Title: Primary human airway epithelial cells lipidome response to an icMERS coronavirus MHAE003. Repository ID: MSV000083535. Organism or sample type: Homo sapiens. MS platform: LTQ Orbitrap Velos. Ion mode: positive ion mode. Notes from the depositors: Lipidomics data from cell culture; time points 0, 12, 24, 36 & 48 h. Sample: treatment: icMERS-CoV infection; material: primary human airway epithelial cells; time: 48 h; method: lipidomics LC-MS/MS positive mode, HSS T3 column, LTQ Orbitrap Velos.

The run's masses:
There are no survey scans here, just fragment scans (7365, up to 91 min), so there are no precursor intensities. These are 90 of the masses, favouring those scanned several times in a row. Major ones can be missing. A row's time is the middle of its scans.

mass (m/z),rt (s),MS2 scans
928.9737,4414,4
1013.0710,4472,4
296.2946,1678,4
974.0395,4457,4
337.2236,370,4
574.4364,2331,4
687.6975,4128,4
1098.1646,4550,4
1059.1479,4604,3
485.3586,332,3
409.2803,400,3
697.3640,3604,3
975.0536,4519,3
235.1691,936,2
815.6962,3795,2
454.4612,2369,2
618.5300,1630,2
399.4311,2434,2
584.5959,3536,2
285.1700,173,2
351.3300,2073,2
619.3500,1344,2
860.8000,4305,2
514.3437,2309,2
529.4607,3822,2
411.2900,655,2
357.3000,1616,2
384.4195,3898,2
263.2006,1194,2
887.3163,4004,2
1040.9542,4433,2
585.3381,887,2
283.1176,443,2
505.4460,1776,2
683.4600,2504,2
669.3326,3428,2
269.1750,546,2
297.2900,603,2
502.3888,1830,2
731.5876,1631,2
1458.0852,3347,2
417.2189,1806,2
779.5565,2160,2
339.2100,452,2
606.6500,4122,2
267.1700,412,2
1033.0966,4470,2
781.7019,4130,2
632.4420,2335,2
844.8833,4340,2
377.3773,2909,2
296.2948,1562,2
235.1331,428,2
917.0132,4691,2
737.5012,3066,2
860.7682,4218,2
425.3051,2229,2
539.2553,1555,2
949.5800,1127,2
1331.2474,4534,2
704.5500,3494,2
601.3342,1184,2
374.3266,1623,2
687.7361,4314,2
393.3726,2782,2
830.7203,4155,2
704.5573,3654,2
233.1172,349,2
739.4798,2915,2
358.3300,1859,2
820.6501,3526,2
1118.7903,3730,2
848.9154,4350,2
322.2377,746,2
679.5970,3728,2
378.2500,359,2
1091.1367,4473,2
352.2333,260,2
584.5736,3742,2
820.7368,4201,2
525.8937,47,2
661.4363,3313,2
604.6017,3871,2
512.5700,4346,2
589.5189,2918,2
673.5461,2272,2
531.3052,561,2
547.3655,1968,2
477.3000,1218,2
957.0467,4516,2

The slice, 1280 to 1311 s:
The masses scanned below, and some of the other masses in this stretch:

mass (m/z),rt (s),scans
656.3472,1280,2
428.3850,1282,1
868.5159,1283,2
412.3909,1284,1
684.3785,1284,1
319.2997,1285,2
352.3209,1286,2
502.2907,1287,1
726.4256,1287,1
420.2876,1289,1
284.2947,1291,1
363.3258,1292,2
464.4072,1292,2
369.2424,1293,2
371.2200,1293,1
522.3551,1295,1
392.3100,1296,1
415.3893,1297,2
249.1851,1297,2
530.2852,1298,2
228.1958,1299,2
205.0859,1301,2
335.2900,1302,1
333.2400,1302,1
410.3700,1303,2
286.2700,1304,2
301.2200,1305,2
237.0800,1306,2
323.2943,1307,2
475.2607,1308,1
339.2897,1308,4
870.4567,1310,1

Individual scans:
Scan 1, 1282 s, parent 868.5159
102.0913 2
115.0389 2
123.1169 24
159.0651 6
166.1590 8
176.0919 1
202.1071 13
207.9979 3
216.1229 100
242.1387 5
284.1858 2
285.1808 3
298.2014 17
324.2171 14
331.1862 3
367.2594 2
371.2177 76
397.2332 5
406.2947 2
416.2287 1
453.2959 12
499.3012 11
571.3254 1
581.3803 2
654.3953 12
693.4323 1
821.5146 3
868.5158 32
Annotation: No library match. No confident formula. Fragments with one fitting formula: 166.1590 C11H20N+, 123.1169 C9H15+.

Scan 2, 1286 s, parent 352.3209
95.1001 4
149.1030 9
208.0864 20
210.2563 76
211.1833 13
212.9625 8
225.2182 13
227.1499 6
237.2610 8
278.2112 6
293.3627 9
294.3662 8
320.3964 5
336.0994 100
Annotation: Ion formula C22H42NO2+; adduct and structure open. A better scan would help confirm this. Much of the strong signal is not assigned to this ion.

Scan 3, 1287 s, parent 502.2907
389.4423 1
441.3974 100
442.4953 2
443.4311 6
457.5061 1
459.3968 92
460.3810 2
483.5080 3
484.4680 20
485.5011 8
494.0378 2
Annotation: Ion formula probably C23H46NNaO7P+. A better scan would help confirm this. Much of the strong signal is not assigned to this ion.

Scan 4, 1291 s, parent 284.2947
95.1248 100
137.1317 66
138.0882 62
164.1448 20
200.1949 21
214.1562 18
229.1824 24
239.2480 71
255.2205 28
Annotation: Ion formula C18H38NO+; adduct and structure open. Much of the strong signal is not assigned to this ion.

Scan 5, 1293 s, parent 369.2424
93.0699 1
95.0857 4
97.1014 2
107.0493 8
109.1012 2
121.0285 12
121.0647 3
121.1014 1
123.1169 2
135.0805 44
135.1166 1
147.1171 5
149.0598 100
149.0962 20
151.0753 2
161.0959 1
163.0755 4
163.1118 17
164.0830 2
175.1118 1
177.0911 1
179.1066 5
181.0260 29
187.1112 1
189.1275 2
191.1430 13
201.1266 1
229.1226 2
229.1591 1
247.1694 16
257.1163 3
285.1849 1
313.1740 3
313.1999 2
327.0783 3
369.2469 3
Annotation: C24H33O3+; most likely C24H32O3 as [M+H]+. No structure assigned. (p = 0.90).
Peak assignments:
369.2469: C24H33O3+ precursor
247.1694: C16H23O2+
191.1430: C13H19O+
179.1066: C11H15O2+
163.1118: C11H15O+
163.0755: C10H11O2+
149.0962: C10H13O+
149.0598: C9H9O2+
147.1171: C11H15+
135.0805: C9H11O+
121.0285: C7H5O2+
107.0493: C7H7O+

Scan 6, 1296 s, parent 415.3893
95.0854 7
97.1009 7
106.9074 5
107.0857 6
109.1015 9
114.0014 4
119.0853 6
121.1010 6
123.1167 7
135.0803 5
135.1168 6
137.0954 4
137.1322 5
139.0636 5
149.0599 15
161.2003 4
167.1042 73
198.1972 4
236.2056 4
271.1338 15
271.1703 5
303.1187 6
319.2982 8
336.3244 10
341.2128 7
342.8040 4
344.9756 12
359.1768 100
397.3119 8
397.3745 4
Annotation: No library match. No confident formula. Fragments with one fitting formula: 135.1168 C10H15+, 123.1167 C9H15+, 121.1010 C9H13+, 119.0853 C9H11+, 109.1015 C8H13+, 107.0857 C8H11+, 97.1009 C7H13+, 95.0854 C7H11+.

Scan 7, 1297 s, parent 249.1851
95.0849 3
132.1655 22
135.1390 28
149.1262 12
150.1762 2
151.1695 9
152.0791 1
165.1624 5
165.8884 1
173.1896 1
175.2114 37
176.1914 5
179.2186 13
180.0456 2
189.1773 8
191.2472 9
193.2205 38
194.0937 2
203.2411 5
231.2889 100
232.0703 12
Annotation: Ion formula C16H25O2+; adduct and structure open. A better scan would help confirm this. Much of the strong signal is not assigned to this ion.

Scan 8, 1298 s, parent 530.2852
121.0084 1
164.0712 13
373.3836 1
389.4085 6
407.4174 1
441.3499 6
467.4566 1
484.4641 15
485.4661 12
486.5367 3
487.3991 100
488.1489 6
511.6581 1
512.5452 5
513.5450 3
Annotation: Ion formula C24H46NNaO8P+; adduct and structure open. A better scan would help confirm this. Much of the strong signal is not assigned to this ion.

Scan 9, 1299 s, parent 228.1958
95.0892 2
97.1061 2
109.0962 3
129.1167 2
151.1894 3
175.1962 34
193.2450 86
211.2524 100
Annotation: Ion formula C13H26NO2+; adduct and structure open. A better scan would help confirm this. Much of the strong signal is not assigned to this ion.

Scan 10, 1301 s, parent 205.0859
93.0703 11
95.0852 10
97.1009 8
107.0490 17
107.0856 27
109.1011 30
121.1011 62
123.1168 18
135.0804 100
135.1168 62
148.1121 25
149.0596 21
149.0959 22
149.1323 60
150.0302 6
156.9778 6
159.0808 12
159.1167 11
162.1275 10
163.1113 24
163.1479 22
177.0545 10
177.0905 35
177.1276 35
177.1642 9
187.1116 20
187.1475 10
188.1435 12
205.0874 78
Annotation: Ion formula C12H13O3+; adduct and structure open.

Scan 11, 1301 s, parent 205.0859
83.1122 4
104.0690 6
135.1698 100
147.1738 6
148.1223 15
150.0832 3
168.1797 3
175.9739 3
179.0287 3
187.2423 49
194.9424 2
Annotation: Ion formula C12H13O3+; adduct and structure open. A better scan would help confirm this. Much of the strong signal is not assigned to this ion.

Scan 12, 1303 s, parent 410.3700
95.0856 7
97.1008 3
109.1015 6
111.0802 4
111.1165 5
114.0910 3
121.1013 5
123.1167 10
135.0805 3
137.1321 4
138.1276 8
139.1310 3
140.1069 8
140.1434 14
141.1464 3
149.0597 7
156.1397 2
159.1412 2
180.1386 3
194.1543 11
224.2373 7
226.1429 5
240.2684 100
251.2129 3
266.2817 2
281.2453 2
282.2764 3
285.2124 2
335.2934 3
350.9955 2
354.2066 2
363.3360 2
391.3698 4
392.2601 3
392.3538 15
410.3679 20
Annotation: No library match. No confident formula. Fragments with one fitting formula: 140.1434 C9H18N+, 138.1276 C9H16N+, 123.1167 C9H15+, 109.1015 C8H13+, 95.0856 C7H11+.

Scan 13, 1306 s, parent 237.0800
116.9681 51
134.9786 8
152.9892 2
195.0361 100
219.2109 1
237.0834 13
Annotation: Reads as inorganic or metal-containing ion. (p = 0.93)

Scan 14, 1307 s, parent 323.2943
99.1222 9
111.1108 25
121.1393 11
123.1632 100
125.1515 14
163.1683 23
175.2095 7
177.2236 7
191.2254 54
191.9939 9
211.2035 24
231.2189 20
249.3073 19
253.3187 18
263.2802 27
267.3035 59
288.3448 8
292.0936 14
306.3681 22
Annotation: Ion formula probably C21H39O2+. A better scan would help confirm this. Much of the strong signal is not assigned to this ion.

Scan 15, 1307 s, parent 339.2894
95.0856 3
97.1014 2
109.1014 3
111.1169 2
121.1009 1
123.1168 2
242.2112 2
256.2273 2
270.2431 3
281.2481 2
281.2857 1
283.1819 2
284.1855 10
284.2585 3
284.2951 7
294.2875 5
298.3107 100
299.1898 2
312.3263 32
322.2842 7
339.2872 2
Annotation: Ion formula C21H39O3+; adduct and structure open. A better scan would help confirm this. Much of the strong signal is not assigned to this ion.

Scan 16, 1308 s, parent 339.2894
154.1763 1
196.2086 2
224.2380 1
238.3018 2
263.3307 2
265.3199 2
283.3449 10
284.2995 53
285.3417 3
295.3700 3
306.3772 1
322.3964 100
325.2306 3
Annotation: Ion formula C21H39O3+; adduct and structure open. A better scan would help confirm this. Much of the strong signal is not assigned to this ion.

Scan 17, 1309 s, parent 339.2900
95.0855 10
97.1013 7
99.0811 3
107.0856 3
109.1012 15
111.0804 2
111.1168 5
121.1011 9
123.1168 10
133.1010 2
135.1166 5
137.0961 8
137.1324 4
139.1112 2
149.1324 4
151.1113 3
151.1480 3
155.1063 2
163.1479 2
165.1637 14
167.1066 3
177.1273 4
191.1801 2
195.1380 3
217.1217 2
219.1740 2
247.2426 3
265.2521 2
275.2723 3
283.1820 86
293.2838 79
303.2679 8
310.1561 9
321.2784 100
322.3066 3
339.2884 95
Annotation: C21H39O3+; most likely C21H38O3 as [M+H]+. No structure assigned. (p = 0.75).
Peak assignments:
339.2884: C21H39O3+ precursor
321.2784: C21H37O2+
303.2679: C21H35O+
293.2838: C20H37O+
177.1273: C12H17O+
165.1637: C12H21+
149.1324: C11H17+
137.1324: C10H17+
137.0961: C9H13O+
135.1166: C10H15+
123.1168: C9H15+
121.1011: C9H13+
111.1168: C8H15+
109.1012: C8H13+
97.1013: C7H13+
95.0855: C7H11+

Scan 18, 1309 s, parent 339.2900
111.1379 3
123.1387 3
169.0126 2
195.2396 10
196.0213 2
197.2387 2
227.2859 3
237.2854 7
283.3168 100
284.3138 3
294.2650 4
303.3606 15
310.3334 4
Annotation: Ion formula C21H39O3+; adduct and structure open. A better scan would help confirm this. Much of the strong signal is not assigned to this ion.

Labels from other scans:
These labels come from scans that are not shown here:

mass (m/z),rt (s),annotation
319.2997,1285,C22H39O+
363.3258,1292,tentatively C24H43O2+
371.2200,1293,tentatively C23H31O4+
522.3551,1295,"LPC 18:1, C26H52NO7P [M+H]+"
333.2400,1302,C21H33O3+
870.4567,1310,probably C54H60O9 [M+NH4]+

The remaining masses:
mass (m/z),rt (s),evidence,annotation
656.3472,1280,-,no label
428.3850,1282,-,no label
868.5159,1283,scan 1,no label
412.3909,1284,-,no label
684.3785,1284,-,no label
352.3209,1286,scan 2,probably C22H42NO2+ (the spectrum may be mixed)
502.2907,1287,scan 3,tentatively C23H46NNaO7P+ (the spectrum may be mixed)
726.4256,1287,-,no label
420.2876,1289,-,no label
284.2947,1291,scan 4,probably C18H38NO+ (the spectrum may be mixed)
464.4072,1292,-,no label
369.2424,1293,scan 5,probably C24H32O3 [M+H]+
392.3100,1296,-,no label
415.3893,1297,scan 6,no label
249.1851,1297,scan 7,probably C16H25O2+ (the spectrum may be mixed)
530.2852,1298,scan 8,probably C24H46NNaO8P+ (the spectrum may be mixed)
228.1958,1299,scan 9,probably C13H26NO2+ (the spectrum may be mixed)
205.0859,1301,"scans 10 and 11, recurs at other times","probably C12H13O3+ (perhaps background, or a peak's tail)"
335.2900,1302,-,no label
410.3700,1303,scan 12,no label
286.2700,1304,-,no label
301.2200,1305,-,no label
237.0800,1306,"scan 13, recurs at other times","probably an inorganic or metal-containing ion (perhaps background, or a peak's tail)"
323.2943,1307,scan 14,tentatively C21H39O2+ (the spectrum may be mixed)
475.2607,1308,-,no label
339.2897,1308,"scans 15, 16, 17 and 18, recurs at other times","probably C21H38O3 [M+H]+ (perhaps background, or a peak's tail)"